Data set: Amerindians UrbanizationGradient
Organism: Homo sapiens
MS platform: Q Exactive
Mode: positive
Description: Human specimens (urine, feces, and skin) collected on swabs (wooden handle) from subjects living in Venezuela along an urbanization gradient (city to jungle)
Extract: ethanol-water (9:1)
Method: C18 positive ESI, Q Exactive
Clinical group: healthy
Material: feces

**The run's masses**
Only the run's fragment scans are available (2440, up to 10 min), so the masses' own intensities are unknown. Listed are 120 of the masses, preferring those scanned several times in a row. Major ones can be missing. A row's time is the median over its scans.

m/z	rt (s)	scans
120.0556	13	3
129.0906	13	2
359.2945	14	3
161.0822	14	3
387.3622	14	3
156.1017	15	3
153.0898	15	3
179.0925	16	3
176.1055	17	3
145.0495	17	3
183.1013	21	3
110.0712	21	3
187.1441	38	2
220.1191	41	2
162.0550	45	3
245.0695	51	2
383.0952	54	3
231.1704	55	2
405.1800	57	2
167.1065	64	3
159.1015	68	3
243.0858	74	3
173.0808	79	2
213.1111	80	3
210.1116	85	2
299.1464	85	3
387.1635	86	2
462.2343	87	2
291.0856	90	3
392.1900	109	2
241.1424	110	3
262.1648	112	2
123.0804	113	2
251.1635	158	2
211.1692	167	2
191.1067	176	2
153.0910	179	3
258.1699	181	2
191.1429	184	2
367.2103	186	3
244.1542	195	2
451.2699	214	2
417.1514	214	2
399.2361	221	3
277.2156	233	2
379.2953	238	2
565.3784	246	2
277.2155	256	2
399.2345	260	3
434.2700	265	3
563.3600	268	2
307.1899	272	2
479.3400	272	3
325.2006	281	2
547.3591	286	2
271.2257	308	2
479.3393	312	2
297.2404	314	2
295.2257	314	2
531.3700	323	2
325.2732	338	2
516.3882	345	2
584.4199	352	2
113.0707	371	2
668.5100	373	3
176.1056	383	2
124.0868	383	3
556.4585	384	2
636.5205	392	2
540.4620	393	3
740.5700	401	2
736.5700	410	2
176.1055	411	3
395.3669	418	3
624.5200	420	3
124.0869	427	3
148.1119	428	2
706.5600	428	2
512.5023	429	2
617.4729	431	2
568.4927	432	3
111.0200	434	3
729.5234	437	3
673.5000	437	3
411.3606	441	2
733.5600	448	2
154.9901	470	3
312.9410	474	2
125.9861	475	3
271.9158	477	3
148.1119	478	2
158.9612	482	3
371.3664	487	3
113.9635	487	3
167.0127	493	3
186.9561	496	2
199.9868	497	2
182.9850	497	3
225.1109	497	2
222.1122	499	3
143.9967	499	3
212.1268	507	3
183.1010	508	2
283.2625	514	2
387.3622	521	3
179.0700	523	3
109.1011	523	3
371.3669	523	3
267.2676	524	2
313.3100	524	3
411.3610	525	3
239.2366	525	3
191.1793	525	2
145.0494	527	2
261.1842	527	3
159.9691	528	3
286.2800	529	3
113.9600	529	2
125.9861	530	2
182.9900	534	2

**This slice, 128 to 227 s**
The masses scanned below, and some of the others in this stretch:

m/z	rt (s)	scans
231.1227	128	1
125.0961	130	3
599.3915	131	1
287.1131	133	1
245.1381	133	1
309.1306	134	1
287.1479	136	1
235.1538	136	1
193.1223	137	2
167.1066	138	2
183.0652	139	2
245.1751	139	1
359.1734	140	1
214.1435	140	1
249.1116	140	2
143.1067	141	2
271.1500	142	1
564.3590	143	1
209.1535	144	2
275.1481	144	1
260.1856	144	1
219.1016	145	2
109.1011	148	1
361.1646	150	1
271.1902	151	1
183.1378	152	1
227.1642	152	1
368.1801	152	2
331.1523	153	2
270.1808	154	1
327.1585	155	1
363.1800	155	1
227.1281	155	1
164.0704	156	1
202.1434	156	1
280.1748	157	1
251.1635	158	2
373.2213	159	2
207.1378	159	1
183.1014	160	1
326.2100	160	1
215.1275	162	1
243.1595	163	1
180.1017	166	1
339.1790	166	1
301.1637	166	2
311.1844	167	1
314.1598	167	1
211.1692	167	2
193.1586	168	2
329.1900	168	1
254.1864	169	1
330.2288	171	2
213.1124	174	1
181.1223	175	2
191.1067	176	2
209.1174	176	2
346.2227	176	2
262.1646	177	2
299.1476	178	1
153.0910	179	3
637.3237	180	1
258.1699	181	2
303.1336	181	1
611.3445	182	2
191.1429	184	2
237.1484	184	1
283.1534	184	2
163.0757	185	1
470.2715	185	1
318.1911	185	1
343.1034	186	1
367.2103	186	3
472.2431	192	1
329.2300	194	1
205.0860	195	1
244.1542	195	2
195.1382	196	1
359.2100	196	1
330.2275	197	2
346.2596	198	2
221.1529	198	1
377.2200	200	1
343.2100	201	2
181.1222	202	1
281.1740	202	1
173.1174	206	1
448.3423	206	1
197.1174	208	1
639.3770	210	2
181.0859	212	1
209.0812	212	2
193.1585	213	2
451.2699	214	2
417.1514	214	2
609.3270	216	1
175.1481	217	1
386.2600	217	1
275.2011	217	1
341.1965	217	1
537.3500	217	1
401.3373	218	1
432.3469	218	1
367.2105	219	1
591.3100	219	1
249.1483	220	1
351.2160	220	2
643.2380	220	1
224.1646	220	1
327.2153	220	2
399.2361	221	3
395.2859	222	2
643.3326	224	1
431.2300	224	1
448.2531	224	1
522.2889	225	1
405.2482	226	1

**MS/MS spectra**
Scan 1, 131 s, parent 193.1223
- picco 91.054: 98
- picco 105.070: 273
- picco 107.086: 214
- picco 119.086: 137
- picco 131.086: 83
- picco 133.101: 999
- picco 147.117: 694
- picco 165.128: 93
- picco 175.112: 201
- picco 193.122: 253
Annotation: The ion is C12H17O2+. Estimated probability 1.00.
Annotated peaks: 91.054 C7H7+; 105.070 C8H9+ loss of C4H8O2; 107.086 C8H11+ loss of C4H6O2; 119.086 C9H11+ loss of C3H6O2; 131.086 C10H11+ loss of C2H6O2; 147.117 C11H15+ loss of CH2O2; 165.128 C11H17O+ loss of CO; 175.112 C12H15O+ loss of H2O; 193.122 C12H17O2+ precursor

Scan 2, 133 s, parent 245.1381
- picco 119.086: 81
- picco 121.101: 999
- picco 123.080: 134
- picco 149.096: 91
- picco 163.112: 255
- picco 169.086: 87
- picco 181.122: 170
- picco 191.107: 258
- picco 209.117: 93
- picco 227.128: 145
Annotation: C12H21O5+; most likely C12H20O5 as [M+H]+. No structure assigned. Estimated probability 0.93.
Annotated peaks: 119.086 C9H11+; 149.096 C10H13O+; 163.112 C11H15O+; 169.086 C9H13O3+ loss of C3H8O2; 181.122 C11H17O2+ loss of CH2O2 + H2O; 191.107 C12H15O2+ loss of 3 H2O; 209.117 C12H17O3+ loss of 2 H2O; 227.128 C12H19O4+ loss of H2O

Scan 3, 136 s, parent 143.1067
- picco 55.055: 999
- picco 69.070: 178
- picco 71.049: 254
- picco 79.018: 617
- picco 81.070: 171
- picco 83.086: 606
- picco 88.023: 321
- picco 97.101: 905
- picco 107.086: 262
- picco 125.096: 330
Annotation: The ion is C8H15O2+. Possibly formed in the source. Estimated probability 1.00.
Annotated peaks: 55.055 C4H7+ loss of C4H8O2; 69.070 C5H9+ loss of C3H6O2; 71.049 C4H7O+ loss of C4H8O; 81.070 C6H9+ loss of C2H6O2; 83.086 C6H11+ loss of C2H4O2; 97.101 C7H13+ loss of CH2O2; 107.086 C8H11+ loss of 2 H2O

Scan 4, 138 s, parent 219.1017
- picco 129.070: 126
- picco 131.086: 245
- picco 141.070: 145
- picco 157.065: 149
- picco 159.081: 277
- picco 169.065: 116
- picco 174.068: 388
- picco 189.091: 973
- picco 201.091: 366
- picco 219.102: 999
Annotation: The ion is C13H15O3+. Estimated probability 1.00.
Annotated peaks: 129.070 C10H9+ loss of C3H6O3; 131.086 C10H11+ loss of C3H4O3; 141.070 C11H9+ loss of C2H6O3; 157.065 C11H9O+ loss of C2H6O2; 159.081 C11H11O+ loss of C2H4O2; 169.065 C12H9O+; 174.068 C11H10O2+•; 189.091 C12H13O2+ loss of CH2O; 201.091 C13H13O2+ loss of H2O; 219.102 C13H15O3+ precursor

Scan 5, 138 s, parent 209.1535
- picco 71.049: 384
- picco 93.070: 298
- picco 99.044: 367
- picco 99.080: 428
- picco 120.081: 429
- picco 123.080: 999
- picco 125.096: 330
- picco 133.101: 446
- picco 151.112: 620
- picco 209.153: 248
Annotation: Level 4: C13H21O2+.
Annotated peaks: 71.049 C4H7O+; 93.070 C7H9+; 99.044 C5H7O2+; 99.080 C6H11O+; 151.112 C10H15O+ loss of C3H6O; 209.153 C13H21O2+ precursor

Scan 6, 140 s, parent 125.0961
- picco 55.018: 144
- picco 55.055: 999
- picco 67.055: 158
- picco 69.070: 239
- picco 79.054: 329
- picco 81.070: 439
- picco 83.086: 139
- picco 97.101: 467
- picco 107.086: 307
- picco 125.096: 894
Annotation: The ion is C8H13O+. Estimated probability 1.00.
Annotated peaks: 55.018 C3H3O+ loss of C5H10; 55.055 C4H7+ loss of C4H6O; 67.055 C5H7+ loss of C3H6O; 69.070 C5H9+ loss of C3H4O; 79.054 C6H7+ loss of C2H6O; 81.070 C6H9+ loss of C2H4O; 83.086 C6H11+ loss of C2H2O; 97.101 C7H13+ loss of CO; 107.086 C8H11+ loss of H2O

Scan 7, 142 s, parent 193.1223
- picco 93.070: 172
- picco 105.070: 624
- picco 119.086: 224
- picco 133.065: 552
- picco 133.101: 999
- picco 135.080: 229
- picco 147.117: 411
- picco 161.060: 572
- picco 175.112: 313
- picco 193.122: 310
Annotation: The ion is C12H17O2+. Estimated probability 1.00.
Ranked candidates for C12H18O3 [M+H-H2O]+: 0.11 Jasmonic acid, CCC=CCC1C(=O)CCC1CC(=O)O; 0.89 none of these
Annotated peaks: 93.070 C7H9+; 105.070 C8H9+ loss of C4H8O2; 119.086 C9H11+ loss of C3H6O2; 133.065 C9H9O+ loss of C3H8O; 135.080 C9H11O+ loss of C3H6O; 147.117 C11H15+ loss of CH2O2; 175.112 C12H15O+ loss of H2O; 193.122 C12H17O2+ precursor

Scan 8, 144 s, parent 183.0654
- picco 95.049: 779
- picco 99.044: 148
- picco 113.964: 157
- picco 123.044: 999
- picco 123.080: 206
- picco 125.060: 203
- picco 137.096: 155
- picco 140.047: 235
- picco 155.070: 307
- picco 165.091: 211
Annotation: C9H11O4+; most likely C9H10O4 as [M+H]+. No structure assigned. Estimated probability 0.93.
Ranked candidates for C9H10O4 [M+H]+: 0.28 Syringaldehyde, COc1cc(C=O)cc(OC)c1O; 0.03 5-hydroxy-2,4-dimethoxybenzaldehyde, COc1cc(OC)c(C=O)cc1O; 0.03 4-hydroxy-2,5-dimethoxybenzaldehyde, COc1cc(C=O)c(OC)cc1O; 0.66 none of these
Annotated peaks: 95.049 C6H7O+ loss of C3H4O3; 99.044 C5H7O2+ loss of C4H4O2; 123.044 C7H7O2+ loss of C2H4O2; 125.060 C7H9O2+ loss of C2H2O2; 140.047 C7H8O3+•; 155.070 C8H11O3+ loss of CO

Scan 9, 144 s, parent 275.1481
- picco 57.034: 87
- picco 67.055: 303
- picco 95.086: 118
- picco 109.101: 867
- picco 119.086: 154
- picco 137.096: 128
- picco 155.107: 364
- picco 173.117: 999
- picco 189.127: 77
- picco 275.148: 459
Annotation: Ion formula probably C13H23O6+. Estimated probability 0.88.
Annotated peaks: 57.034 C3H5O+; 67.055 C5H7+; 95.086 C7H11+; 109.101 C8H13+; 119.086 C9H11+; 137.096 C9H13O+; 155.107 C9H15O2+; 173.117 C9H17O3+; 275.148 C13H23O6+ precursor

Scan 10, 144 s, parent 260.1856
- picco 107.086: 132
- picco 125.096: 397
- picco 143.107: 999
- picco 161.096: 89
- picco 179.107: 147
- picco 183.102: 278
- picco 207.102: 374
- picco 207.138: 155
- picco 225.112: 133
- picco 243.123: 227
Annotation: C13H26NO4+; most likely C13H22O4 as [M+NH4]+. No structure assigned. Estimated probability 0.92.
Annotated peaks: 107.086 C8H11+; 143.107 C8H15O2+; 161.096 C11H13O+; 179.107 C11H15O2+; 183.102 C10H15O3+; 207.138 C13H19O2+ loss of 2 H2O + NH3

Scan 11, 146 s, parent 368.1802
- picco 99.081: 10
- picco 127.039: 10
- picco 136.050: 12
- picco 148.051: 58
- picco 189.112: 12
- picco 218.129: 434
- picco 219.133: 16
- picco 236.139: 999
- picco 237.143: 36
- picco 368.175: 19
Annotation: C17H26N3O6+; most likely C17H25N3O6 as [M+H]+. No structure assigned. Estimated probability 0.93.
Ranked candidates for C17H25N3O6 [M+H]+: 0.15 CCCCCC(O)c1cnc2ccn(C3OC(CO)C(O)C3O)c(=O)n12 (in silico); 0.85 none of these
Annotated peaks: 148.051 C7H6N3O+; 218.129 C12H16N3O+; 236.139 C12H18N3O2+

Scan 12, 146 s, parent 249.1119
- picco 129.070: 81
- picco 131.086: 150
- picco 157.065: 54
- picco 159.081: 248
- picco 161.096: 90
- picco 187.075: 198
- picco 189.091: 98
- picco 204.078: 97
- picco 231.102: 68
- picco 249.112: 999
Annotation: The ion is C14H17O4+. Estimated probability 1.00.
Annotated peaks: 129.070 C10H9+; 131.086 C10H11+; 157.065 C11H9O+ loss of C3H8O3; 159.081 C11H11O+ loss of C3H6O3; 161.096 C11H13O+ loss of C3H4O3; 187.075 C12H11O2+ loss of C2H6O2; 189.091 C12H13O2+ loss of C2H4O2; 204.078 C12H12O3+•; 231.102 C14H15O3+ loss of H2O; 249.112 C14H17O4+ precursor

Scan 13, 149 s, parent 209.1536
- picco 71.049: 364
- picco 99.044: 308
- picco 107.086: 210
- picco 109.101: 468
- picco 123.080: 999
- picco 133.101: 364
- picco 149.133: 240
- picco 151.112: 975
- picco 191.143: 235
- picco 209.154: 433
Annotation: The ion is C13H21O2+. Estimated probability 1.00.
Annotated peaks: 71.049 C4H7O+; 99.044 C5H7O2+; 107.086 C8H11+; 109.101 C8H13+; 149.133 C11H17+ loss of C2H4O2; 151.112 C10H15O+ loss of C3H6O; 191.143 C13H19O+ loss of H2O; 209.154 C13H21O2+ precursor

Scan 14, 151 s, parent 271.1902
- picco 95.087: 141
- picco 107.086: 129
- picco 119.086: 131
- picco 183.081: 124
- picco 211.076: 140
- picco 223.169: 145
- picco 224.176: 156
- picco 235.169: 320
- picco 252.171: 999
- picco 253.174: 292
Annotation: Ion formula probably C15H27O4+. This ion alone may not settle the call.

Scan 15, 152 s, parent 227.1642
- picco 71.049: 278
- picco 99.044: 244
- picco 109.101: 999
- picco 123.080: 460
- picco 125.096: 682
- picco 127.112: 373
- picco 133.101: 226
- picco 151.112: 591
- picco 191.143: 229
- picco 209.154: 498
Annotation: Level 3: related to the [M+H]+ ion of 7-methylidene-10-oxo-4-propan-2-ylundec-5-enoic acid, C=C(C=CC(CCC(=O)O)C(C)C)CCC(C)=O, with -C2H2 (-26.0157 Da). Ion C13H23O3+, neutral C13H22O3. Treat the relationship as a lead only.
Annotated peaks: 71.049 C4H7O+; 99.044 C5H7O2+; 109.101 C8H13+; 127.112 C8H15O+; 151.112 C10H15O+ loss of C3H8O2; 191.143 C13H19O+ loss of 2 H2O; 209.154 C13H21O2+ loss of H2O

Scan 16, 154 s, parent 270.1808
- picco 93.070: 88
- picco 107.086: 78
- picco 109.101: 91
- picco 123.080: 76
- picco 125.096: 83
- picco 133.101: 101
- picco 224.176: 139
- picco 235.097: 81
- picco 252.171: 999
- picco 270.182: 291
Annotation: C13H24N3O3+; most likely C13H23N3O3 as [M+H]+. No structure assigned. Estimated probability 0.78.
Annotated peaks: 93.070 C7H9+; 107.086 C8H11+; 109.101 C8H13+; 224.176 C12H22N3O+ loss of CH2O2; 252.171 C13H22N3O2+ loss of H2O; 270.182 C13H24N3O3+ precursor

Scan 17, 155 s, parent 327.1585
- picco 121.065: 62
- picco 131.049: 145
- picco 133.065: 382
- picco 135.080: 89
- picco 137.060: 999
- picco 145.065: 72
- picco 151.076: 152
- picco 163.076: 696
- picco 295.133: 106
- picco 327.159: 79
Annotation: The ion is C20H23O4+. Estimated probability 1.00.
Annotated peaks: 121.065 C8H9O+; 131.049 C9H7O+; 133.065 C9H9O+; 135.080 C9H11O+; 137.060 C8H9O2+; 145.065 C10H9O+; 151.076 C9H11O2+; 163.076 C10H11O2+; 295.133 C19H19O3+ loss of CH4O; 327.159 C20H23O4+ precursor

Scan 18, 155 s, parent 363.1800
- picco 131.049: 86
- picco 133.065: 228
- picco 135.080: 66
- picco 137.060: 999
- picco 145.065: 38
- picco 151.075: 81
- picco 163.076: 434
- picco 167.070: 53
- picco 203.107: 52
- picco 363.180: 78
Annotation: C20H26O6, [M+H]+: Secoisolariciresinol or an isomer (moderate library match). COc1cc(CC(CO)C(CO)Cc2ccc(O)c(OC)c2)ccc1O.
Annotated peaks: 131.049 C9H7O+; 133.065 C9H9O+; 135.080 C9H11O+; 137.060 C8H9O2+; 145.065 C10H9O+; 151.075 C9H11O2+; 163.076 C10H11O2+; 203.107 C13H15O2+; 363.180 C20H27O6+ precursor

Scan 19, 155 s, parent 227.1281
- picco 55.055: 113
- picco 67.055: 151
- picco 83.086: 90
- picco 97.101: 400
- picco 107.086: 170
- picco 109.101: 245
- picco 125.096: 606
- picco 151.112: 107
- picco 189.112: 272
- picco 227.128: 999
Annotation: The ion is C12H19O4+. Estimated probability 1.00.
Annotated peaks: 55.055 C4H7+; 67.055 C5H7+; 83.086 C6H11+; 97.101 C7H13+; 107.086 C8H11+; 109.101 C8H13+; 151.112 C10H15O+ loss of C2H4O3; 189.112 C9H17O4+ loss of C3H2; 227.128 C12H19O4+ precursor

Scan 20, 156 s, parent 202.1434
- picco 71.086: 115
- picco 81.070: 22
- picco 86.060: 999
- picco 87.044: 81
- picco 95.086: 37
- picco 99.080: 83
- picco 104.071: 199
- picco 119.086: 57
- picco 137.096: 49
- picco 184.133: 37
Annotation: Tentative: GABA-C6:0 (C10H19NO3, [M+H]+), C(CCNC(=O)CCCCC)C(=O)O, or a close isomer.
Annotated peaks: 86.060 C4H8NO+; 87.044 C4H7O2+; 99.080 C6H11O+; 104.071 C4H10NO2+ loss of C6H10O

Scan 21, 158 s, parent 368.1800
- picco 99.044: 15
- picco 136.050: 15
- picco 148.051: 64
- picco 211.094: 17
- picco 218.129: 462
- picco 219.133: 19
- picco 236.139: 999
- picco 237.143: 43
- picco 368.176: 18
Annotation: C17H26N3O6+; most likely C17H25N3O6 as [M+H]+. No structure assigned. Estimated probability 0.93.
Ranked candidates for C17H25N3O6 [M+H]+: 0.15 CCCCCC(O)c1cnc2ccn(C3OC(CO)C(O)C3O)c(=O)n12 (in silico); 0.85 none of these
Annotated peaks: 148.051 C7H6N3O+; 218.129 C12H16N3O+; 236.139 C12H18N3O2+

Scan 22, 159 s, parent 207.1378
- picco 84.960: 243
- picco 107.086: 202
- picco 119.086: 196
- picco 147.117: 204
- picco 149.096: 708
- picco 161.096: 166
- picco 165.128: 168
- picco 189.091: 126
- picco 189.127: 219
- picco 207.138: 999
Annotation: The ion is C13H19O2+. Estimated probability 1.00.
Annotated peaks: 107.086 C8H11+; 119.086 C9H11+ loss of C4H8O2; 147.117 C11H15+ loss of C2H4O2; 149.096 C10H13O+ loss of C3H6O; 161.096 C11H13O+ loss of C2H6O; 165.128 C11H17O+ loss of C2H2O; 189.127 C13H17O+ loss of H2O; 207.138 C13H19O2+ precursor

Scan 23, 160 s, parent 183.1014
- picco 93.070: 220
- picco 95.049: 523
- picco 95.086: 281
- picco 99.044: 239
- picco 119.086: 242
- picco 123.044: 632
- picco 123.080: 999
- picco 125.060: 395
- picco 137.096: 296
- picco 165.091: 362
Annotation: The ion is C10H15O3+. Estimated probability 1.00.
Annotated peaks: 93.070 C7H9+ loss of C3H6O3; 95.049 C6H7O+ loss of C4H8O2; 95.086 C7H11+ loss of C3H4O3; 99.044 C5H7O2+ loss of C5H8O; 119.086 C9H11+ loss of CH2O2 + H2O; 123.044 C7H7O2+ loss of C3H8O; 125.060 C7H9O2+ loss of C3H6O; 137.096 C9H13O+ loss of CH2O2; 165.091 C10H13O2+ loss of H2O

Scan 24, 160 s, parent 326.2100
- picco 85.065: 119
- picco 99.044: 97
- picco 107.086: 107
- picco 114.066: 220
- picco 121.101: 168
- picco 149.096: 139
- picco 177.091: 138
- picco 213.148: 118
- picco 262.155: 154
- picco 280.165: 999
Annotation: Low-mass fragments fit 149.096 C10H13O+, 114.066 C4H8N3O+, 107.086 C8H11+, 99.044 C5H7O2+, 85.065 C5H9O+.

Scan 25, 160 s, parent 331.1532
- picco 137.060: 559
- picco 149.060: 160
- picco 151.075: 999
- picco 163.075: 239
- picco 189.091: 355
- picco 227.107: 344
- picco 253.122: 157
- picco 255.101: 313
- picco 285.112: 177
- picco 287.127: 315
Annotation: The ion is C19H23O5+. Estimated probability 1.00.
Annotated peaks: 137.060 C8H9O2+; 149.060 C9H9O2+; 151.075 C9H11O2+; 163.075 C10H11O2+; 189.091 C12H13O2+; 227.107 C15H15O2+; 253.122 C17H17O2+ loss of C2H6O3; 255.101 C16H15O3+ loss of C3H8O2; 285.112 C17H17O4+ loss of C2H6O; 287.127 C17H19O4+ loss of C2H4O

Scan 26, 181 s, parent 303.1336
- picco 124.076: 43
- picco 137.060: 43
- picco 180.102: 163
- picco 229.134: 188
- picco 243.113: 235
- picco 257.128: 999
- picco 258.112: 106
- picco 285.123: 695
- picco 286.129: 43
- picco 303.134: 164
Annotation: The ion is C16H19N2O4+. Estimated probability 1.00.
Annotated peaks: 124.076 C7H10NO+; 137.060 C8H9O2+; 180.102 C10H14NO2+; 229.134 C14H17N2O+ loss of C2H2O3; 243.113 C14H15N2O2+ loss of C2H4O2; 257.128 C15H17N2O2+ loss of CH2O2; 258.112 C15H16NO3+ loss of CH3NO; 285.123 C16H17N2O3+ loss of H2O; 303.134 C16H19N2O4+ precursor

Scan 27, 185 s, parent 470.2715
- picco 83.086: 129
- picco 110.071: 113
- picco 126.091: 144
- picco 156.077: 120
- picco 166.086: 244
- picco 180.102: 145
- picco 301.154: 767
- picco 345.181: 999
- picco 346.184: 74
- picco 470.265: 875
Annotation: Low-mass fragments fit 126.091 C7H12NO+, 110.071 C5H8N3+, 83.086 C6H11+.

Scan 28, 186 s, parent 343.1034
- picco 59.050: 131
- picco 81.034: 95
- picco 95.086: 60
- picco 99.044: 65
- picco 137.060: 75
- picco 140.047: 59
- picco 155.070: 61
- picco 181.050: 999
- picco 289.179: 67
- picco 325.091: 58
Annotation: Ion formula probably C15H19O9+. Estimated probability 0.80.
Annotated peaks: 59.050 C3H7O+; 81.034 C5H5O+; 95.086 C7H11+; 99.044 C5H7O2+; 137.060 C8H9O2+; 155.070 C8H11O3+; 181.050 C9H9O4+; 325.091 C15H17O8+ loss of H2O

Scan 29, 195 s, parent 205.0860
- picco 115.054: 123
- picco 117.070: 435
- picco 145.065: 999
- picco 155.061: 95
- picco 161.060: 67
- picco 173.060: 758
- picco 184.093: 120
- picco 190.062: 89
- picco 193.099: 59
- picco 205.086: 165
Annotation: The ion is C12H13O3+. Estimated probability 1.00.
Annotated peaks: 115.054 C9H7+ loss of C3H6O3; 117.070 C9H9+ loss of C3H4O3; 145.065 C10H9O+ loss of C2H4O2; 161.060 C10H9O2+ loss of C2H4O; 173.060 C11H9O2+ loss of CH4O; 205.086 C12H13O3+ precursor

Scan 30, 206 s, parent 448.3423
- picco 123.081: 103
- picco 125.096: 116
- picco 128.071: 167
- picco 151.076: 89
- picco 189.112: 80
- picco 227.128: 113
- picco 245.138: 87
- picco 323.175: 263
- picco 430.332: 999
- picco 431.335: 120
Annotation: The ion is C27H46NO4+. Estimated probability 0.96.
Annotated peaks: 128.071 C6H10NO2+; 151.076 C9H11O2+; 189.112 C9H17O4+; 227.128 C12H19O4+; 430.332 C27H44NO3+ loss of H2O

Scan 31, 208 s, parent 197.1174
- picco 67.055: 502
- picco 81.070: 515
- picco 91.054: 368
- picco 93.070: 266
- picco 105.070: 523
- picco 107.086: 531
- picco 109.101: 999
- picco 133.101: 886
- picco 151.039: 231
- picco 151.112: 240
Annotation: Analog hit: 3-hydroxy-4-decenoic acid | CCCCCC=CC(O)CC(=O)O | [M+H-H2O]+ | delta +27.9949 | +CO. That gives C11H17O3+. The scaffold is a hypothesis.
Annotated peaks: 67.055 C5H7+; 81.070 C6H9+; 91.054 C7H7+; 93.070 C7H9+; 105.070 C8H9+ loss of C3H8O3; 107.086 C8H11+ loss of C3H6O3; 109.101 C8H13+ loss of C3H4O3; 151.112 C10H15O+ loss of CH2O2

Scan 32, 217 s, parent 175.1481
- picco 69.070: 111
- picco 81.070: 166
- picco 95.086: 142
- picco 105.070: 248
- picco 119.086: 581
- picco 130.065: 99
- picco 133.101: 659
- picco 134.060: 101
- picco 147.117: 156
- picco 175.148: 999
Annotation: The ion is C13H19+. Estimated probability 1.00.
Annotated peaks: 69.070 C5H9+; 81.070 C6H9+ loss of C7H10; 95.086 C7H11+ loss of C6H8; 105.070 C8H9+ loss of C5H10; 119.086 C9H11+ loss of C4H8; 147.117 C11H15+ loss of C2H4; 175.148 C13H19+ precursor

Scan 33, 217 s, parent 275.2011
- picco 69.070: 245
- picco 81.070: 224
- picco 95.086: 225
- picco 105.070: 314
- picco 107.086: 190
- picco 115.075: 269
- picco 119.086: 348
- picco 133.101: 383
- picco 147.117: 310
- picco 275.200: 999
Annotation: The ion is C18H27O2+. Estimated probability 1.00.
Annotated peaks: 69.070 C5H9+; 81.070 C6H9+; 95.086 C7H11+; 105.070 C8H9+; 107.086 C8H11+; 115.075 C6H11O2+; 119.086 C9H11+; 147.117 C11H15+; 275.200 C18H27O2+ precursor

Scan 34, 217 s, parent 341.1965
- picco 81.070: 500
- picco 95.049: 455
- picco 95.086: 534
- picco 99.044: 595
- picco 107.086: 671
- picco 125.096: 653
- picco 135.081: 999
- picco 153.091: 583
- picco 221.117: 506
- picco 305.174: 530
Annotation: The ion is C18H29O6+. Estimated probability 0.98.
Annotated peaks: 81.070 C6H9+; 95.049 C6H7O+; 95.086 C7H11+; 99.044 C5H7O2+; 107.086 C8H11+; 135.081 C9H11O+; 153.091 C9H13O2+; 221.117 C13H17O3+; 305.174 C18H25O4+ loss of 2 H2O

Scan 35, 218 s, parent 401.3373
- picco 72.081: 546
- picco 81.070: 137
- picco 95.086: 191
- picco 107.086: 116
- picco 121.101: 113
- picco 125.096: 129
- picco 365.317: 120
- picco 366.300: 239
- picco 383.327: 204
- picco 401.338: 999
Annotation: C22H45N2O4+; most likely C22H44N2O4 as [M+H]+. No structure assigned. Estimated probability 0.91.
Annotated peaks: 72.081 C4H10N+; 81.070 C6H9+; 95.086 C7H11+; 107.086 C8H11+; 365.317 C22H41N2O2+ loss of 2 H2O; 366.300 C22H40NO3+ loss of H2O + NH3; 383.327 C22H43N2O3+ loss of H2O; 401.338 C22H45N2O4+ precursor

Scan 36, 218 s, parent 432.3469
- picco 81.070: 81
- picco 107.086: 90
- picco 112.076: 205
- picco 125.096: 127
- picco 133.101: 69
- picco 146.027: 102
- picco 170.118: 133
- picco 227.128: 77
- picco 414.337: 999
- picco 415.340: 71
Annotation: C27H46NO3+; most likely C27H45NO3 as [M+H]+. No structure assigned. Estimated probability 0.82. Likely class: Steroids and steroid derivatives.
Ranked candidates for C27H45NO3 [M+H]+: 0.25 Peimine, CC1CCC2N(C1)CC1C3CC4C(CC(O)C5CC(O)CCC54C)C3CCC1C2(C)O; 0.09 CC1CNC2C(C)C3C(CC4C5CCC6CC(O)CCC6(C)C5CCC43C)OC2(O)C1; 0.09 CC1CCC2C(C)C3CCC4(O)C(CC5C4CC(O)C4CC(O)CCC45C)C3CN2C1; 0.07 CC1CCC2C(C)C3CC(O)C4C(CC5C4CC(O)C4CC(O)CCC45C)C3CN2C1; 0.04 CC1CNC2(CC1O)OC1CC3C4CCC5CC(O)CCC5(C)C4CCC3(C)C1C2C; 0.46 none of these
Annotated peaks: 81.070 C6H9+; 107.086 C8H11+; 112.076 C6H10NO+; 170.118 C9H16NO2+; 414.337 C27H44NO2+ loss of H2O

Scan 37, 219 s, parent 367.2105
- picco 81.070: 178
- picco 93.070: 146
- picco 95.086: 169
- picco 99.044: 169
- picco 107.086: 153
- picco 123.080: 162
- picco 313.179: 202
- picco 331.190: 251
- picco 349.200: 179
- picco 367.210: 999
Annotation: Ion formula probably C20H31O6+. Estimated probability 0.79.
Annotated peaks: 81.070 C6H9+; 93.070 C7H9+; 95.086 C7H11+; 99.044 C5H7O2+; 107.086 C8H11+; 313.179 C20H25O3+ loss of 3 H2O; 331.190 C20H27O4+ loss of 2 H2O; 349.200 C20H29O5+ loss of H2O; 367.210 C20H31O6+ precursor

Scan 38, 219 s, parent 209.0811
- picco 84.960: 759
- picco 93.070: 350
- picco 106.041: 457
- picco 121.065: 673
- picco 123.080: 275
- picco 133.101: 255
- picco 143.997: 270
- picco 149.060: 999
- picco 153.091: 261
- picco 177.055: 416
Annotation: The ion is C11H13O4+. Estimated probability 1.00.
Annotated peaks: 93.070 C7H9+; 106.041 C7H6O+•; 121.065 C8H9O+ loss of C3H4O3; 149.060 C9H9O2+ loss of C2H4O2; 153.091 C9H13O2+ loss of C2O2; 177.055 C10H9O3+ loss of CH4O

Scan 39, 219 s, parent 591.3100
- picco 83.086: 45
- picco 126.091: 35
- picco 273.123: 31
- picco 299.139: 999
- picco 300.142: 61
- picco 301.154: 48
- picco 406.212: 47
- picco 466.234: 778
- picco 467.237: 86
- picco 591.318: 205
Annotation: Ion formula probably C33H41N4O6+. The selected precursor is its M+2 isotope peak. Estimated probability 0.51.

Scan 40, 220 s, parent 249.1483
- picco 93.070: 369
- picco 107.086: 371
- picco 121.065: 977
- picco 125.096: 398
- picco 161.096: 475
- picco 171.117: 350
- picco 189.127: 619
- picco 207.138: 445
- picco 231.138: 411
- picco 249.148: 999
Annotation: The ion is C15H21O3+. Estimated probability 1.00.
Annotated peaks: 93.070 C7H9+; 107.086 C8H11+; 121.065 C8H9O+; 161.096 C11H13O+ loss of C4H8O2; 171.117 C13H15+ loss of C2H6O3; 189.127 C13H17O+ loss of C2H4O2; 207.138 C13H19O2+ loss of C2H2O; 231.138 C15H19O2+ loss of H2O; 249.148 C15H21O3+ precursor

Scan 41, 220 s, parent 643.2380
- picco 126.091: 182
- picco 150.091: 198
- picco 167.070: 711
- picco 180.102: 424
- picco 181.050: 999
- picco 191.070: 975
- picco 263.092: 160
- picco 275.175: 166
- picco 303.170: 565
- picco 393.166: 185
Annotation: C33H39O13+; most likely C33H38O13 as [M+H]+. No structure assigned. Estimated probability 0.83. Likely class: Furanoid lignans.
Annotated peaks: 167.070 C9H11O3+; 181.050 C9H9O4+; 191.070 C11H11O3+; 263.092 C14H15O5+

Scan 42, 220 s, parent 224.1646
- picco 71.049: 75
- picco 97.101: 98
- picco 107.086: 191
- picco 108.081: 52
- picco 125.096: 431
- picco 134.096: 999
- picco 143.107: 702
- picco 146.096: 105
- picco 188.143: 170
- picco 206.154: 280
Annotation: The ion is C13H22NO2+. Estimated probability 1.00.
Annotated peaks: 71.049 C4H7O+; 97.101 C7H13+; 107.086 C8H11+; 108.081 C7H10N+; 134.096 C9H12N+ loss of C4H10O2; 143.107 C8H15O2+ loss of C5H7N; 146.096 C10H12N+; 188.143 C13H18N+ loss of 2 H2O; 206.154 C13H20NO+ loss of H2O

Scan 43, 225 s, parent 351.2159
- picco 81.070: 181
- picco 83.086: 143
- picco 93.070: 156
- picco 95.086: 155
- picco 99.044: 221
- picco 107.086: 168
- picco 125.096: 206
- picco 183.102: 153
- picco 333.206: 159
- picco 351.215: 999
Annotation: C20H31O5+; most likely C20H30O5 as [M+H]+. No structure assigned. Estimated probability 0.75.
Annotated peaks: 81.070 C6H9+; 83.086 C6H11+; 93.070 C7H9+; 95.086 C7H11+; 99.044 C5H7O2+; 107.086 C8H11+; 183.102 C10H15O3+; 333.206 C20H29O4+ loss of H2O; 351.215 C20H31O5+ precursor

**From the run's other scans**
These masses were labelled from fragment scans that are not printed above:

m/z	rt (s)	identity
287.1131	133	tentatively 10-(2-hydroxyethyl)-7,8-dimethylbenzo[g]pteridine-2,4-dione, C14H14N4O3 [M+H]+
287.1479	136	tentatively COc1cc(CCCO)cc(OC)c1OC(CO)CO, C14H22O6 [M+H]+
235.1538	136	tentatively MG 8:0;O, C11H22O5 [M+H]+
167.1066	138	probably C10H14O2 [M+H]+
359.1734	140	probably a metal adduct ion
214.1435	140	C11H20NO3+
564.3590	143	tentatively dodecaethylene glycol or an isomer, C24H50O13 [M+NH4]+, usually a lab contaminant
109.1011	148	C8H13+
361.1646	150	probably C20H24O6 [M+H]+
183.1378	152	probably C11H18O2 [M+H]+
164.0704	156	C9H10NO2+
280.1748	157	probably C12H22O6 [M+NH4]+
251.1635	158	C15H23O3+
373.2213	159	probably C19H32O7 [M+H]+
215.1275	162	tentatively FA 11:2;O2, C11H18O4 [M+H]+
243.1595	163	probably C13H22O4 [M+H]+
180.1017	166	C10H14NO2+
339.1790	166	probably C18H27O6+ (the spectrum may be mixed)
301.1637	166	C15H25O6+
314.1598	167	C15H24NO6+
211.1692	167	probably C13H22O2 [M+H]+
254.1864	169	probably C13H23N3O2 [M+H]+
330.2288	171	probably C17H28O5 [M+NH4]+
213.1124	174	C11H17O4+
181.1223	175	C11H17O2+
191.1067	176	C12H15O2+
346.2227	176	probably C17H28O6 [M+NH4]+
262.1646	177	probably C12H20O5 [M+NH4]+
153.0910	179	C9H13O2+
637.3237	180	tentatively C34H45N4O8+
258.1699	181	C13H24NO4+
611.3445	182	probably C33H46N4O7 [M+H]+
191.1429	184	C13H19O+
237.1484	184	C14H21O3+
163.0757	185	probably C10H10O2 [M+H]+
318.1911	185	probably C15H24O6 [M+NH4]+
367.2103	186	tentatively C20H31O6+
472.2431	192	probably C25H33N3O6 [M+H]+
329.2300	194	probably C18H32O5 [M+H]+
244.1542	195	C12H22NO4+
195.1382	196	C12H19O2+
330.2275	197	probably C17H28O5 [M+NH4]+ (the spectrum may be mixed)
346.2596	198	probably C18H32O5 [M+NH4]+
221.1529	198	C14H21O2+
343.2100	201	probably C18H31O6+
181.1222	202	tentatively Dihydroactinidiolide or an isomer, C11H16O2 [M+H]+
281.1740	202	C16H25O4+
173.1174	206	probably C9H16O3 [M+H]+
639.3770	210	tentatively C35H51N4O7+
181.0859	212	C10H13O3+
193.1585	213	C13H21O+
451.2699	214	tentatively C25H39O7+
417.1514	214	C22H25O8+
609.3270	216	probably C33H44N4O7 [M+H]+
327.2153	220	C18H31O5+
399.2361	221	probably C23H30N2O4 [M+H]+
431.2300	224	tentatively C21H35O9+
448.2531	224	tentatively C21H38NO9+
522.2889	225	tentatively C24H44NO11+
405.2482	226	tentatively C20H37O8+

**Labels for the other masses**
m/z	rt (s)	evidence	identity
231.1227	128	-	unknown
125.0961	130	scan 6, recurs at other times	C8H13O+ (perhaps background, or a peak's tail)
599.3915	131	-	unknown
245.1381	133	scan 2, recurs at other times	probably C12H20O5 [M+H]+ (perhaps background, or a peak's tail)
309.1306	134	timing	probably [M+Na]+ of the molecule that gives 287.1479 (tentatively COc1cc(CCCO)cc(OC)c1OC(CO)CO)
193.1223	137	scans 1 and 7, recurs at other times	C12H17O2+ (perhaps background, or a peak's tail)
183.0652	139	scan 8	probably C9H10O4 [M+H]+
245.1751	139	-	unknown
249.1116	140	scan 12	C14H17O4+
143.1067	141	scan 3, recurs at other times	C8H15O2+ (perhaps background, or a peak's tail)
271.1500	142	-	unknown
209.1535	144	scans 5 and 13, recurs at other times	C13H21O2+ (perhaps background, or a peak's tail)
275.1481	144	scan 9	tentatively C13H23O6+
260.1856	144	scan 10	probably C13H22O4 [M+NH4]+
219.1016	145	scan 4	C13H15O3+
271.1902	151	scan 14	tentatively C15H27O4+
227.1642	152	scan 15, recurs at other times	probably C13H22O3 [M+H]+ (perhaps background, or a peak's tail)
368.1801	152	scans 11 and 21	probably C17H25N3O6 [M+H]+
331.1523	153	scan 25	C19H23O5+
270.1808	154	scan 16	probably C13H23N3O3 [M+H]+
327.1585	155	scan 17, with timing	probably [M+H-2H2O]+ of the molecule that gives 363.1800 (tentatively Secoisolariciresinol or an isomer)
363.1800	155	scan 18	tentatively Secoisolariciresinol or an isomer, C20H26O6 [M+H]+
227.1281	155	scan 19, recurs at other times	C12H19O4+ (perhaps background, or a peak's tail)
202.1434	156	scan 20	tentatively GABA-C6:0 or an isomer, C10H19NO3 [M+H]+
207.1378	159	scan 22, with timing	probably [M+H-2H2O]+ of the molecule that gives 243.1595 (C13H22O4)
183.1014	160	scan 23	C10H15O3+
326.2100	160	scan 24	unknown
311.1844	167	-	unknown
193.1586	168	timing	probably [M+H-H2O]+ of the molecule that gives 211.1692 (C13H22O2)
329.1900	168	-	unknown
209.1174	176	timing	probably [M+H-2H2O]+ of the molecule that gives 262.1646 (C12H20O5)
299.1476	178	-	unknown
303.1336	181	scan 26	C16H19N2O4+
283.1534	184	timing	probably [M+H-H2O]+ of the molecule that gives 318.1911 (C15H24O6)
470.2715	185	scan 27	unknown
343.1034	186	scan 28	tentatively C15H19O9+
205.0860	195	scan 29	C12H13O3+
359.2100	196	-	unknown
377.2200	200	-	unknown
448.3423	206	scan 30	C27H46NO4+
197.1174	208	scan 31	C11H17O3+
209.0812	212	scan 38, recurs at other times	C11H13O4+ (perhaps background, or a peak's tail)
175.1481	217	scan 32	C13H19+
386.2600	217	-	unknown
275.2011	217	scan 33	C18H27O2+
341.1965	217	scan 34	C18H29O6+
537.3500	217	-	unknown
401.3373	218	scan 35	probably C22H44N2O4 [M+H]+
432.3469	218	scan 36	probably C27H45NO3 [M+H]+
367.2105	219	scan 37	tentatively C20H31O6+
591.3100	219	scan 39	perhaps an isotope peak of C33H41N4O6+
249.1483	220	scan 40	C15H21O3+
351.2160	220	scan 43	probably C20H30O5 [M+H]+
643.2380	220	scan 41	probably C33H38O13 [M+H]+
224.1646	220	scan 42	C13H22NO2+
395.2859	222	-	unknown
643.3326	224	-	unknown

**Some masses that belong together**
- At 136 s, 2 masses probably come from one molecule, tentatively COc1cc(CCCO)cc(OC)c1OC(CO)CO (C14H22O6): 287.1479 [M+H]+ and 309.1306 [M+Na]+.
- At 155 s, 2 masses probably come from one molecule, tentatively Secoisolariciresinol or an isomer (C20H26O6): 363.1800 [M+H]+ and 327.1585 [M+H-2H2O]+.
- At 163 s, 2 masses probably come from one molecule, C13H22O4: 243.1595 [M+H]+ and 207.1378 [M+H-2H2O]+.
- At 167 s, 2 masses probably come from one molecule, C13H22O2: 211.1692 [M+H]+ and 193.1586 [M+H-H2O]+.
- At 177 s, 2 masses probably come from one molecule, C12H20O5: 262.1646 [M+NH4]+ and 209.1174 [M+H-2H2O]+.
- At 185 s, 2 masses probably come from one molecule, C15H24O6: 318.1911 [M+NH4]+ and 283.1534 [M+H-H2O]+.